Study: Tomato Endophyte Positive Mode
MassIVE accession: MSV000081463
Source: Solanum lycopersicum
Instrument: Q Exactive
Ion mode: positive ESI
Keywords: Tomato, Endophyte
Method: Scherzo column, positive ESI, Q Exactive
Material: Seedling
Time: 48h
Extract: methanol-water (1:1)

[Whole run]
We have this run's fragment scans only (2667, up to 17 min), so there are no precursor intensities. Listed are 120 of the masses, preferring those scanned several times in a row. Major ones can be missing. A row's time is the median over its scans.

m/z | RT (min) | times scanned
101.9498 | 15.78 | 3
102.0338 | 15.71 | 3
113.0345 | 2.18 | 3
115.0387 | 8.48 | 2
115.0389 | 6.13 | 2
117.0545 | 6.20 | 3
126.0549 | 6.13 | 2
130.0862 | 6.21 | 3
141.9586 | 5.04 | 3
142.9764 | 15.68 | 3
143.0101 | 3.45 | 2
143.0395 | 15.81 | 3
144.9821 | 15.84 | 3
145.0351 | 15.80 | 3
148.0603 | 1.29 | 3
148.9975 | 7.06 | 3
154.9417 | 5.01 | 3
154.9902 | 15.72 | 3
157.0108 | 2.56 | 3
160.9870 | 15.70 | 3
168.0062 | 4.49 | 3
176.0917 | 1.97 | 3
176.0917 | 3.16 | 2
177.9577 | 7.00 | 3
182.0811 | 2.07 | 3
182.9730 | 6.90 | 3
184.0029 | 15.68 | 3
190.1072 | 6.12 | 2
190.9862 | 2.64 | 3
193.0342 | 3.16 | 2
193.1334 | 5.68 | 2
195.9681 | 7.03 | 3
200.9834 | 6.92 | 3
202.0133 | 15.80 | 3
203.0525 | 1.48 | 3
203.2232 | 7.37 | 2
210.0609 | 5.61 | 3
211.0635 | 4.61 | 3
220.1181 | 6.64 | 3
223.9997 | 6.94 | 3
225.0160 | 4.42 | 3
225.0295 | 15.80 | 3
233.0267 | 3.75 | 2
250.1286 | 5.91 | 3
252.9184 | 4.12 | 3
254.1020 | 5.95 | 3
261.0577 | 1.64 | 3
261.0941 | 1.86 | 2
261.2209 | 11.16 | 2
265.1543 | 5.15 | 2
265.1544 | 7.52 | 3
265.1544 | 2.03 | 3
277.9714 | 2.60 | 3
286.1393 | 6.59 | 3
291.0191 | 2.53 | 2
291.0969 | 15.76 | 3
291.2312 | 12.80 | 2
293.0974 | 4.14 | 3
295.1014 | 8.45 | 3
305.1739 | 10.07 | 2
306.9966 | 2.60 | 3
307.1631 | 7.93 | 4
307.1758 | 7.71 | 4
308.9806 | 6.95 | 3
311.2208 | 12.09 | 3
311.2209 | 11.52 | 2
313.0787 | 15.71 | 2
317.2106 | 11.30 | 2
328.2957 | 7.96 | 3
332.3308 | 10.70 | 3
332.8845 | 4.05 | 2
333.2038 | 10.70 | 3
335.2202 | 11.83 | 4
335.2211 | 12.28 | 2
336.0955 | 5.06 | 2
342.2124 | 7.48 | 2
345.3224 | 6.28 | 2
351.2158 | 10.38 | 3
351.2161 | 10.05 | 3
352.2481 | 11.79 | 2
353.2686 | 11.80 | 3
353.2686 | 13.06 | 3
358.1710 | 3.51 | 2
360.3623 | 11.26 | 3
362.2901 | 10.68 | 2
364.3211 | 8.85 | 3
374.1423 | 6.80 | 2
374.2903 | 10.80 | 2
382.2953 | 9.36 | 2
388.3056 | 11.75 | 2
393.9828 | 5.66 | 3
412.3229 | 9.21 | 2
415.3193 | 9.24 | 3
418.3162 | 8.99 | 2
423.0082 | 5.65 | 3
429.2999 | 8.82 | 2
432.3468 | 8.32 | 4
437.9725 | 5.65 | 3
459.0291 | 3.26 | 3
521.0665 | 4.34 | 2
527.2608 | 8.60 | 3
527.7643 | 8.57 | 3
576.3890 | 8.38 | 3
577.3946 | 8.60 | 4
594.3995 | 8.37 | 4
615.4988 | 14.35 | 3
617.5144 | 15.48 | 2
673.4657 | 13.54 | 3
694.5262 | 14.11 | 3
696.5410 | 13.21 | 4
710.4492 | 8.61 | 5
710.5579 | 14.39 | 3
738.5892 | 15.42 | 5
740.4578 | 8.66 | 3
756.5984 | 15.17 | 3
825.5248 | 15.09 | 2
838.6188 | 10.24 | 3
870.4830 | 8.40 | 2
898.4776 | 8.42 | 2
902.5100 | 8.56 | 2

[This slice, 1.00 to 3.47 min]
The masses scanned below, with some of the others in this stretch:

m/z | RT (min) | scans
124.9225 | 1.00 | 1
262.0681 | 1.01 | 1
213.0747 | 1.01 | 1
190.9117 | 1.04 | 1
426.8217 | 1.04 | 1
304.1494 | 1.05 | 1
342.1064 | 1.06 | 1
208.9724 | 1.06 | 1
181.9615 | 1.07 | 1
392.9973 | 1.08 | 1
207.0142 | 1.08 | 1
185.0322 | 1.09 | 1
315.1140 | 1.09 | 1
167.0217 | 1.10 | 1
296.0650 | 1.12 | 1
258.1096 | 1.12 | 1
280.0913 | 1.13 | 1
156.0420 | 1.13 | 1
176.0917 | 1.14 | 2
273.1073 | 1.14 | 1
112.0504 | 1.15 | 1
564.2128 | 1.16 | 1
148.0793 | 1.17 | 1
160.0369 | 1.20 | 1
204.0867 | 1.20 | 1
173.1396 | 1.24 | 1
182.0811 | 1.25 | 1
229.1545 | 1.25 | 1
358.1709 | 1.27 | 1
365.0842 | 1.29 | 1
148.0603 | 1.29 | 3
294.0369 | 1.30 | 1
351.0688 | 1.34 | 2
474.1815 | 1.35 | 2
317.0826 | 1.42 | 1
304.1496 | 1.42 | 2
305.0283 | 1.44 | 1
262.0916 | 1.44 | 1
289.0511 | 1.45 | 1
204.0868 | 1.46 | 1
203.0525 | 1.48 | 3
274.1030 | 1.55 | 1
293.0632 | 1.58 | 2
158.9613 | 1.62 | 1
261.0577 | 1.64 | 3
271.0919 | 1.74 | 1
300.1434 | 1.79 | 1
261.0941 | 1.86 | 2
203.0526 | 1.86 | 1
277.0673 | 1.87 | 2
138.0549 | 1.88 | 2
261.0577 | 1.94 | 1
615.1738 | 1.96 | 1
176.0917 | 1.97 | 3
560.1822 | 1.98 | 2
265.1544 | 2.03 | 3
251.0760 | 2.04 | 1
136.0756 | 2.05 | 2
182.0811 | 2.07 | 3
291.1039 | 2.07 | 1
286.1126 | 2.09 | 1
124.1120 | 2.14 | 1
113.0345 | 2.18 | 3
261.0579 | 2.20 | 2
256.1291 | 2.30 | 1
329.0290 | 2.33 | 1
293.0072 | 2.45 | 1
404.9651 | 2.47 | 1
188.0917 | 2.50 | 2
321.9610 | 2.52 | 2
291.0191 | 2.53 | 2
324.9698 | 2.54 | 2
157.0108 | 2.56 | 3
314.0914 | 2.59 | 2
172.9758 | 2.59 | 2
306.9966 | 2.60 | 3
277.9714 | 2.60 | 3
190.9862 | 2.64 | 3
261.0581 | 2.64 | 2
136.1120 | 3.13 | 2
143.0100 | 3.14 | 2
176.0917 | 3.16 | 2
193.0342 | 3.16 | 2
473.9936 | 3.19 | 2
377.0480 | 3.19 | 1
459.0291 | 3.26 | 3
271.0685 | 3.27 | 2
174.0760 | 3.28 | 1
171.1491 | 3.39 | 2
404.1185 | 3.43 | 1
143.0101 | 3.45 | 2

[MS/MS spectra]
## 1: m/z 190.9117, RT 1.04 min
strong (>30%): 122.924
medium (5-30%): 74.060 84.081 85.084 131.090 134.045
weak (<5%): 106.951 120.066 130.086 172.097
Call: Probably not a sample metabolite as such: salt cluster ion, C2H2O4NaK2+. Estimated probability 0.97.

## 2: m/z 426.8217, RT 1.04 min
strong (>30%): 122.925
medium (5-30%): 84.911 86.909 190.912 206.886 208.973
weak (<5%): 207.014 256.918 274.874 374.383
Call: Reads as inorganic or metal-containing ion. Estimated probability 0.80.

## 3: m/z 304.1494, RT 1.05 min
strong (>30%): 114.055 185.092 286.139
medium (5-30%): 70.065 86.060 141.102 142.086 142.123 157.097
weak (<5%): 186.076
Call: Likely Nicotianamine, NC(CCNC(CCN1CCC1C(=O)O)C(=O)O)C(=O)O (C12H21N3O6, [M+H]+). Estimated probability 0.75. Class: Carboxylic acids and derivatives.
Ranked candidates for C12H21N3O6 [M+H]+:
Nicotianamine, NC(CCNC(CCN1CCC1C(=O)O)C(=O)O)C(=O)O 75%
not listed 25%
Assigned peaks:
m/z 70.065 C4H8N+
m/z 86.060 C4H8NO+
m/z 114.055 C5H8NO2+ loss of C7H14N2O4
m/z 141.102 C7H13N2O+ loss of C5H9NO5
m/z 142.086 C7H12NO2+ loss of C5H10N2O4
m/z 142.123 C8H16NO+ loss of C4H6N2O5
m/z 157.097 C7H13N2O2+ loss of C5H9NO4
m/z 185.092 C8H13N2O3+ loss of C4H9NO3
m/z 186.076 C8H12NO4+ loss of C4H10N2O2
m/z 286.139 C12H20N3O5+ loss of H2O

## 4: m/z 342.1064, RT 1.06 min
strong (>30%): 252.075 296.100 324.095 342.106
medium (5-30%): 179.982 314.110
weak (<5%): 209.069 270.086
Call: Appears at about the same time as scan 3, and together they fit one molecule, C12H21N3O6, as [M+H]+ there and [M+K]+ here. Tentatively Nicotianamine, NC(CCNC(CCN1CCC1C(=O)O)C(=O)O)C(=O)O (C12H21N3O6, [M+K]+). Another ion of the same compound would help confirm this. Estimated probability 0.56.
Assigned peaks:
m/z 252.075 C9H15KN3O3+ loss of C3H6O3
m/z 296.100 C11H19KN3O4+ loss of CH2O2
m/z 314.110 C11H21KN3O5+ loss of CO
m/z 324.095 C12H19KN3O5+ loss of H2O
m/z 342.106 C12H21KN3O6+ precursor

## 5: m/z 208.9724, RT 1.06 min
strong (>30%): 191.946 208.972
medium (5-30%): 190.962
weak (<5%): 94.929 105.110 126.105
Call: Reads as inorganic or metal-containing ion. Estimated probability 0.80.

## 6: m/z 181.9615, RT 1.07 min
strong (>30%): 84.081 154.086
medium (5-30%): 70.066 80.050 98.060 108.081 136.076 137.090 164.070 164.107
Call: Reads as inorganic or metal-containing ion. A better scan would help confirm this. Estimated probability 0.78.

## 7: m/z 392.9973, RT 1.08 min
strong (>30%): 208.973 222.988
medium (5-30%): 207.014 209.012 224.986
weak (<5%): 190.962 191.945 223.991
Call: Reads as inorganic or metal-containing ion. Estimated probability 0.80.

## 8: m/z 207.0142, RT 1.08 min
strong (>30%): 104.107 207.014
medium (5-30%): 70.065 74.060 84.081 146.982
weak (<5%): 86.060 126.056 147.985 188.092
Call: Best ion formula, uncertain: C5H9KN2NaO3+. Another ion of the same compound would help confirm this.

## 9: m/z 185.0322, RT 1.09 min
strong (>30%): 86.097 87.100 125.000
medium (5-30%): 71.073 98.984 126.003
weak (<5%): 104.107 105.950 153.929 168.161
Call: Best ion formula, uncertain: C5H10KN2O3+. Another ion of the same compound would help confirm this.

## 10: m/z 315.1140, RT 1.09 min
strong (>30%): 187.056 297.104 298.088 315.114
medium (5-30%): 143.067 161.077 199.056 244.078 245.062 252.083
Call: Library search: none. No confident formula. Neutral losses: NH3 to 298.088, H2O to 297.104.

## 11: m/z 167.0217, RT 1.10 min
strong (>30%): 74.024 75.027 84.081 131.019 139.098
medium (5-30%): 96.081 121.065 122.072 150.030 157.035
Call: Best ion formula, uncertain: C5H8KN2O2+. Another ion of the same compound would help confirm this. Some main peaks are unassigned, so the spectrum may be mixed.

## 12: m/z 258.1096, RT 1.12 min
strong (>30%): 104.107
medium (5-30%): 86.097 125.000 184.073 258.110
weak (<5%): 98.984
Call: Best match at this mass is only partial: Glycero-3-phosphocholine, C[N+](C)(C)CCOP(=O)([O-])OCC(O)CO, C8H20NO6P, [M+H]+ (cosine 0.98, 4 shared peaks). Candidate ion formulas, none certain: C8H21NO6P+ 0.65; C10H21KNO4+ 0.10. Assuming C8H21NO6P+: fragment formulas: 184.073 C5H15NO4P+, 125.000 C2H6O4P+, 104.107 C5H14NO+, 86.097 C5H12N+.

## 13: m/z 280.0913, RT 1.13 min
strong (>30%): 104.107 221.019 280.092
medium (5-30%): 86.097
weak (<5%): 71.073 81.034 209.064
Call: Best structure, with high confidence: Glycero-3-phosphocholine, C[N+](C)(C)CCOP(=O)([O-])OCC(O)CO (C8H20NO6P, [M+Na]+). Estimated probability 0.98. Class: Glycerophospholipids.
Ranked candidates for C8H20NO6P [M+Na]+:
Glycero-3-phosphocholine, C[N+](C)(C)CCOP(=O)([O-])OCC(O)CO 98%
not listed 2%
Assigned peaks:
m/z 86.097 C5H12N+ loss of C3H8NaO6P
m/z 104.107 C5H14NO+ choline
m/z 221.019 C5H11NaO6P+ loss of C3H9N
m/z 280.092 C8H20NNaO6P+ precursor

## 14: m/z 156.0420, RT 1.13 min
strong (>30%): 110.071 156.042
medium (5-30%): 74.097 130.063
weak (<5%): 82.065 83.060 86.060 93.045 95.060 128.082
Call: Best ion formula, uncertain: C5H11KNO2+. Another ion of the same compound would help confirm this.

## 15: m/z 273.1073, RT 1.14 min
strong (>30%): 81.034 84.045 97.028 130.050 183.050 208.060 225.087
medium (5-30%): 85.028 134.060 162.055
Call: Ion C11H17N2O6+, likely [M+H]+ of C11H16N2O6; structure open. Estimated probability 0.70.
Assigned peaks:
m/z 81.034 C5H5O+ loss of C6H12N2O5
m/z 84.045 C4H6NO+ loss of C7H11NO5
m/z 85.028 C4H5O2+ loss of C7H12N2O4
m/z 97.028 C5H5O2+ loss of C6H12N2O4
m/z 130.050 C5H8NO3+ loss of C6H9NO3
m/z 134.060 C8H8NO+ loss of C3H9NO5
m/z 162.055 C9H8NO2+
m/z 208.060 C10H10NO4+
m/z 225.087 C10H13N2O4+ loss of CH4O2

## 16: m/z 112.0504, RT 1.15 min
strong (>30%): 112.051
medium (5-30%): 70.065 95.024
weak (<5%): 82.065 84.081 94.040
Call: Ion C4H6N3O+, likely [M+H]+ of C4H5N3O; structure open.

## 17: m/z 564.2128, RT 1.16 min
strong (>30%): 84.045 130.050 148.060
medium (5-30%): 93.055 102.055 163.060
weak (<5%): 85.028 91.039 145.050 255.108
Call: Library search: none. No confident formula. Low-mass fragments fit 130.050 C5H8NO3+, 102.055 C4H8NO2+, 93.055 C3H9O3+, 84.045 C4H6NO+. Commonly read as 84.045 (glutamate or glutamine fragment), though other structures fit.

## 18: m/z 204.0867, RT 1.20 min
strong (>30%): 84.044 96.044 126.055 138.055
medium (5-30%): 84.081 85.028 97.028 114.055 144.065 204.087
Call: [M+H-H2O]+ of C8H15NO6; probably N-acetylglucosamine, CC(=O)NC1C(O)OC(CO)C(O)C1O or a near isomer. Estimated probability 0.75.
Ranked candidates for C8H15NO6 [M+H-H2O]+:
N-acetylglucosamine, CC(=O)NC1C(O)OC(CO)C(O)C1O 44%
N-Acetyl-D-Mannosamine, CC(=O)NC(C=O)C(O)C(O)C(O)CO 5%
not listed 51%
Assigned peaks:
m/z 84.044 C4H6NO+ loss of C4H8O4
m/z 84.081 C5H10N+ loss of C3H4O5
m/z 85.028 C4H5O2+ loss of C4H9NO3
m/z 96.044 C5H6NO+ loss of C3H8O4
m/z 97.028 C5H5O2+ loss of C3H9NO3
m/z 114.055 C5H8NO2+ loss of C3H6O3
m/z 126.055 C6H8NO2+ loss of C2H6O3
m/z 138.055 C7H8NO2+
m/z 144.065 C6H10NO3+ loss of C2H4O2
m/z 204.087 C8H14NO5+ precursor

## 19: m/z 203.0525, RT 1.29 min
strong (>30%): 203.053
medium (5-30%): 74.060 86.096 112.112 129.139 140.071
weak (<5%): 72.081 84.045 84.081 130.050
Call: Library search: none. No confident formula. Low-mass fragments fit 130.050 C5H8NO3+, 84.045 C4H6NO+. Commonly read as 84.045 (glutamate or glutamine fragment), though other structures fit.

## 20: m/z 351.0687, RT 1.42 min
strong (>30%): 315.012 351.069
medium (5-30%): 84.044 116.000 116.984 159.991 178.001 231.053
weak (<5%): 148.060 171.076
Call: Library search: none. No confident formula. Low-mass fragments fit 171.076 C7H11N2O3+, 84.044 C4H6NO+. Commonly read as 84.044 (glutamate or glutamine fragment), though other structures fit.

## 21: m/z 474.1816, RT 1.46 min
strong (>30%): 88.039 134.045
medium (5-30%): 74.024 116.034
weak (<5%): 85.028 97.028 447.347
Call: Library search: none. No confident formula. Low-mass fragments fit 116.034 C4H6NO3+, 88.039 C3H6NO2+, 74.024 C2H4NO2+.

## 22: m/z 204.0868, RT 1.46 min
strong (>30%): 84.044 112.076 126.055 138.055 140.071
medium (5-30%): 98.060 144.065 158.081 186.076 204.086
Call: Tentatively 2-(2-oxopropylamino)pentanedioic acid, CC(=O)CNC(CCC(=O)O)C(=O)O (C8H13NO5, [M+H]+). Estimated probability 0.59.
Ranked candidates for C8H13NO5 [M+H]+:
2-(2-oxopropylamino)pentanedioic acid, CC(=O)CNC(CCC(=O)O)C(=O)O 59%
not listed 41%
Assigned peaks:
m/z 84.044 C4H6NO+ loss of C4H8O4
m/z 98.060 C5H8NO+ loss of C3H6O4
m/z 112.076 C6H10NO+ loss of C2H4O4
m/z 126.055 C6H8NO2+ loss of C2H6O3
m/z 138.055 C7H8NO2+
m/z 140.071 C7H10NO2+ loss of CH2O2 + H2O
m/z 144.065 C6H10NO3+ loss of C2H4O2
m/z 158.081 C7H12NO3+ loss of CH2O2
m/z 186.076 C8H12NO4+ loss of H2O
m/z 204.086 C8H14NO5+ precursor

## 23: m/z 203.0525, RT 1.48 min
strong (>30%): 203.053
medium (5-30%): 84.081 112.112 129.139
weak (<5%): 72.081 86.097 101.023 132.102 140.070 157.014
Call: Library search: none. No confident formula. Low-mass fragments fit 157.014 C6H5O5+.

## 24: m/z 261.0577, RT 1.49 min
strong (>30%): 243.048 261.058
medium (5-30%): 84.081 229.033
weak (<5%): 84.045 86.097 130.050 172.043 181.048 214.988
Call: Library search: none. No confident formula. Neutral losses: H2O to 243.048, CH4O to 229.033. Low-mass fragments fit 84.045 C4H6NO+.

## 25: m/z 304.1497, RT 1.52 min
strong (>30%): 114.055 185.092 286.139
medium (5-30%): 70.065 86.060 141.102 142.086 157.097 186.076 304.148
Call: Likely Nicotianamine, NC(CCNC(CCN1CCC1C(=O)O)C(=O)O)C(=O)O (C12H21N3O6, [M+H]+). Estimated probability 0.75.
Ranked candidates for C12H21N3O6 [M+H]+:
Nicotianamine, NC(CCNC(CCN1CCC1C(=O)O)C(=O)O)C(=O)O 75%
not listed 25%
Assigned peaks:
m/z 70.065 C4H8N+
m/z 86.060 C4H8NO+
m/z 114.055 C5H8NO2+ loss of C7H14N2O4
m/z 141.102 C7H13N2O+ loss of C5H9NO5
m/z 142.086 C7H12NO2+ loss of C5H10N2O4
m/z 157.097 C7H13N2O2+ loss of C5H9NO4
m/z 185.092 C8H13N2O3+ loss of C4H9NO3
m/z 186.076 C8H12NO4+ loss of C4H10N2O2
m/z 286.139 C12H20N3O5+ loss of H2O
m/z 304.148 C12H22N3O6+ precursor

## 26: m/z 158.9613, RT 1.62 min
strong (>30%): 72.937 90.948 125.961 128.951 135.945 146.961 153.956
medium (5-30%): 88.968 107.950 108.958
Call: Reads as salt cluster ion. Estimated probability 0.80.

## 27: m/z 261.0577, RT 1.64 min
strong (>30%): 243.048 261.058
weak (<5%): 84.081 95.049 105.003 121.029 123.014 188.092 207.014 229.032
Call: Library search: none. No confident formula. Neutral losses: H2O to 243.048.

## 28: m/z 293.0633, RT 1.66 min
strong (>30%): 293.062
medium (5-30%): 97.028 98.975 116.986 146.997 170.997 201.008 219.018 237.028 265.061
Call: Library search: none. No confident formula. Low-mass fragments fit 97.028 C5H5O2+.

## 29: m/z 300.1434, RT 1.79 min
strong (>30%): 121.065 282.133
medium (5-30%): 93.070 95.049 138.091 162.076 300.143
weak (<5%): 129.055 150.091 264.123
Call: Ion C14H22NO6+, likely [M+H]+ of C14H21NO6; structure open. Estimated probability 0.96.
Ranked candidates for C14H21NO6 [M+H]+:
Oc1ccc(CCNCC2(O)OCC(O)C(O)C2O)cc1 (in silico) 6%
OCC1OC(O)(CNCCc2ccc(O)cc2)C(O)C1O (in silico) 5%
not listed 89%
Assigned peaks:
m/z 93.070 C7H9+
m/z 95.049 C6H7O+
m/z 121.065 C8H9O+ loss of C6H13NO5
m/z 138.091 C8H12NO+ loss of C6H10O5
m/z 150.091 C9H12NO+ loss of C5H10O5
m/z 162.076 C6H12NO4+ loss of C8H10O2
m/z 264.123 C14H18NO4+ loss of 2 H2O
m/z 282.133 C14H20NO5+ loss of H2O
m/z 300.143 C14H22NO6+ precursor

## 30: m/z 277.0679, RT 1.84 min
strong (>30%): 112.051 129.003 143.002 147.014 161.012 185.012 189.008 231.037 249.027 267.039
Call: Probably not a sample metabolite as such: calcium adduct ion, CaC6H18N2O6Na+. Estimated probability 0.56.

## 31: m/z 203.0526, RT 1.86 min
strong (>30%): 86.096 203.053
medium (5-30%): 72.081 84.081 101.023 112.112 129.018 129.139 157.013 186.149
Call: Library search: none. No confident formula. Low-mass fragments fit 157.013 C6H5O5+.

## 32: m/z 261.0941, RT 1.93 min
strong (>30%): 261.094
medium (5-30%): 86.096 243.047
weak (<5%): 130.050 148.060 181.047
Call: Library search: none. No confident formula. Low-mass fragments fit 130.050 C5H8NO3+, 86.096 C5H12N+. Commonly read as 86.096 (leucine or isoleucine immonium), though other structures fit.

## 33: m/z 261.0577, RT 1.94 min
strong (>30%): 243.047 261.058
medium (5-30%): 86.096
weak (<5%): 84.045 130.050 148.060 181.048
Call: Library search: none. No confident formula. Neutral losses: H2O to 243.047.

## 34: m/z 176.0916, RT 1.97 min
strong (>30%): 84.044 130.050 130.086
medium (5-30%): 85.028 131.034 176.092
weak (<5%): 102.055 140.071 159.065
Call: Likely Poly(gamma-ethyl L-glutamate), CCOC(=O)CCC(N)C(=O)O (C7H13NO4, [M+H]+). Estimated probability 0.77. Class: Carboxylic acids and derivatives.
Ranked candidates for C7H13NO4 [M+H]+:
Poly(gamma-ethyl L-glutamate), CCOC(=O)CCC(N)C(=O)O 77%
not listed 23%
Assigned peaks:
m/z 84.044 C4H6NO+ loss of C3H8O3
m/z 85.028 C4H5O2+ loss of C3H9NO2
m/z 130.050 C5H8NO3+ loss of C2H6O
m/z 130.086 C6H12NO2+ loss of CH2O2
m/z 131.034 C5H7O4+ loss of C2H7N
m/z 176.092 C7H14NO4+ precursor

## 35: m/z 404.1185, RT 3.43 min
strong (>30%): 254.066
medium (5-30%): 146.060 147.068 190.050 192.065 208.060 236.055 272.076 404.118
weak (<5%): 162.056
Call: Best ion formula, uncertain: C16H22NO11+. Estimated probability 0.87.
Assigned peaks:
m/z 146.060 C9H8NO+
m/z 147.068 C9H9NO+•
m/z 162.056 C9H8NO2+
m/z 190.050 C10H8NO3+
m/z 192.065 C10H10NO3+
m/z 208.060 C10H10NO4+ loss of C6H12O7
m/z 236.055 C11H10NO5+ loss of C5H12O6
m/z 254.066 C11H12NO6+ loss of C5H10O5
m/z 272.076 C11H14NO7+ loss of C5H8O4
m/z 404.118 C16H22NO11+ precursor

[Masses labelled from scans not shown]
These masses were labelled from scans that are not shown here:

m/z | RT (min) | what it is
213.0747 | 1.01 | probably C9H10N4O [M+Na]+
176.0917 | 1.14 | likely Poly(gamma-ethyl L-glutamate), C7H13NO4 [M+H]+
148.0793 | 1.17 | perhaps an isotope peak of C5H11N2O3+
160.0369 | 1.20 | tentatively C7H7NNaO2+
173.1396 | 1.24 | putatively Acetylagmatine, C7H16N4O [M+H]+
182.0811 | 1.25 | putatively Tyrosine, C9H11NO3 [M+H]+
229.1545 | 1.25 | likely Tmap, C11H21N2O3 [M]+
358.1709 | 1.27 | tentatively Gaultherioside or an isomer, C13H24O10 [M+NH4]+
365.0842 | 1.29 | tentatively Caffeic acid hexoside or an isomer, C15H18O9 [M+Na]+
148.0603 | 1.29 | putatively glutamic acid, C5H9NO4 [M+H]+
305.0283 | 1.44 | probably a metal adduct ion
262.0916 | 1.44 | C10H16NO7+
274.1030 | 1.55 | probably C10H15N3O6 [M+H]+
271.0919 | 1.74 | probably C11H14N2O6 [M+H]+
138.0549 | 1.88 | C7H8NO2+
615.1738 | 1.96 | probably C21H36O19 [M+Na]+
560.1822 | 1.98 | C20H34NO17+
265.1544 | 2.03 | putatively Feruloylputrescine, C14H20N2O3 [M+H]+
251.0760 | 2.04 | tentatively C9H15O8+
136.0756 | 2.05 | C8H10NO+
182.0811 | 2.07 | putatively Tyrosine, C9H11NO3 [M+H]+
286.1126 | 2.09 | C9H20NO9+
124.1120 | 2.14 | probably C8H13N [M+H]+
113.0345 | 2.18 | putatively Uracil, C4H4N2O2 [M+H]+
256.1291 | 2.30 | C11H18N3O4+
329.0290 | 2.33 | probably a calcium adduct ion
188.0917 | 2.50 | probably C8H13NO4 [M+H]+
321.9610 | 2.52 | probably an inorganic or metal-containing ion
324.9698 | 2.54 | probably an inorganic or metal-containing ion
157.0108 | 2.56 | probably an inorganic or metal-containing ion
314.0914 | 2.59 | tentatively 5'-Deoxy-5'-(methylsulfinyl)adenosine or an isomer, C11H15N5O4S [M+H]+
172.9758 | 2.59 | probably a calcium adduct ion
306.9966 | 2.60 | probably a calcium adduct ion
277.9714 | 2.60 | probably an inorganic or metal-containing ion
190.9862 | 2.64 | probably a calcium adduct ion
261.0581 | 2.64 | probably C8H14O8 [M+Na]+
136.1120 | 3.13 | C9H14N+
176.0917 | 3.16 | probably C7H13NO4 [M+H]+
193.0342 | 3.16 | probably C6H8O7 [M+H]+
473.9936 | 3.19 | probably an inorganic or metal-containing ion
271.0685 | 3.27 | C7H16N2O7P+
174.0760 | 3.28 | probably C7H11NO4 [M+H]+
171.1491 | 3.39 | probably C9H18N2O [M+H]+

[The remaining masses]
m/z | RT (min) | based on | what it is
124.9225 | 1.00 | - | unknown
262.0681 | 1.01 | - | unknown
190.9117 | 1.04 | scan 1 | probably a salt cluster ion
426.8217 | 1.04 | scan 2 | probably an inorganic or metal-containing ion
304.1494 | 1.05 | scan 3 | likely Nicotianamine, C12H21N3O6 [M+H]+
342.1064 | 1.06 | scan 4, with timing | probably [M+K]+ of the molecule that gives 304.1494 (likely Nicotianamine)
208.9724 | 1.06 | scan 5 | probably an inorganic or metal-containing ion
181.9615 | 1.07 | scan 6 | probably an inorganic or metal-containing ion
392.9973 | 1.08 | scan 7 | probably an inorganic or metal-containing ion
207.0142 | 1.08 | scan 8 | tentatively C5H9KN2NaO3+
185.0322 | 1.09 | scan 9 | tentatively C5H10KN2O3+
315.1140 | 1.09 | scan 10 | unknown
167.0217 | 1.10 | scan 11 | tentatively C5H8KN2O2+ (the spectrum may be mixed)
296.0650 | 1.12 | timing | probably [M+K]+ of the molecule that gives 280.0913 (Glycero-3-phosphocholine)
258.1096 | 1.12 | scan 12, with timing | probably [M+H]+ of the molecule that gives 280.0913 (Glycero-3-phosphocholine)
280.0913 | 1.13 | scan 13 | Glycero-3-phosphocholine, C8H20NO6P [M+Na]+
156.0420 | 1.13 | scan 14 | tentatively C5H11KNO2+
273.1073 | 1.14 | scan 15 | probably C11H16N2O6 [M+H]+
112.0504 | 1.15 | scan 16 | probably C4H5N3O [M+H]+
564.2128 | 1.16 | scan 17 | unknown
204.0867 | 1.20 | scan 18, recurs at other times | likely N-acetylglucosamine or an isomer, C8H15NO6 [M+H-H2O]+ (perhaps background, or a peak's tail)
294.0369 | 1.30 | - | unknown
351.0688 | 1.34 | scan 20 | unknown
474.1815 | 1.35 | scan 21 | unknown
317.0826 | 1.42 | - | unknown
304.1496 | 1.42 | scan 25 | likely Nicotianamine, C12H21N3O6 [M+H]+
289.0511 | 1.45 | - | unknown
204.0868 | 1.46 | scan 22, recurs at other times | tentatively 2-(2-oxopropylamino)pentanedioic acid, C8H13NO5 [M+H]+ (perhaps background, or a peak's tail)
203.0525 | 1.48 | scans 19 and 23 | unknown
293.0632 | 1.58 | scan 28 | unknown
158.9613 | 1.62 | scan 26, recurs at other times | probably a salt cluster ion (perhaps background, or a peak's tail)
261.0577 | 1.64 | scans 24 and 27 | unknown
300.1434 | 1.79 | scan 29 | probably C14H21NO6 [M+H]+
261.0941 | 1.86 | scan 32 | unknown
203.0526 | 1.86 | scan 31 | unknown
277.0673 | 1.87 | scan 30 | probably a calcium adduct ion
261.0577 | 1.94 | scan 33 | unknown
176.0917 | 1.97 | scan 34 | likely Poly(gamma-ethyl L-glutamate), C7H13NO4 [M+H]+
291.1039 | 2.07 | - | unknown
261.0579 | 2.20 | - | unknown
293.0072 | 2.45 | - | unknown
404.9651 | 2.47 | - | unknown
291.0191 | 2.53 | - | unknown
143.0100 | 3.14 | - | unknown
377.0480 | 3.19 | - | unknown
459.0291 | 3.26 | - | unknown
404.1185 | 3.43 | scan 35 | tentatively C16H22NO11+
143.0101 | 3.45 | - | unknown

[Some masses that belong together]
- At 1.05 min, 2 masses probably come from one molecule, likely Nicotianamine (C12H21N3O6): 304.1494 [M+H]+ and 342.1064 [M+K]+.
- At 1.13 min, 3 masses probably come from one molecule, Glycero-3-phosphocholine (C8H20NO6P): 280.0913 [M+Na]+, 258.1096 [M+H]+ and 296.0650 [M+K]+.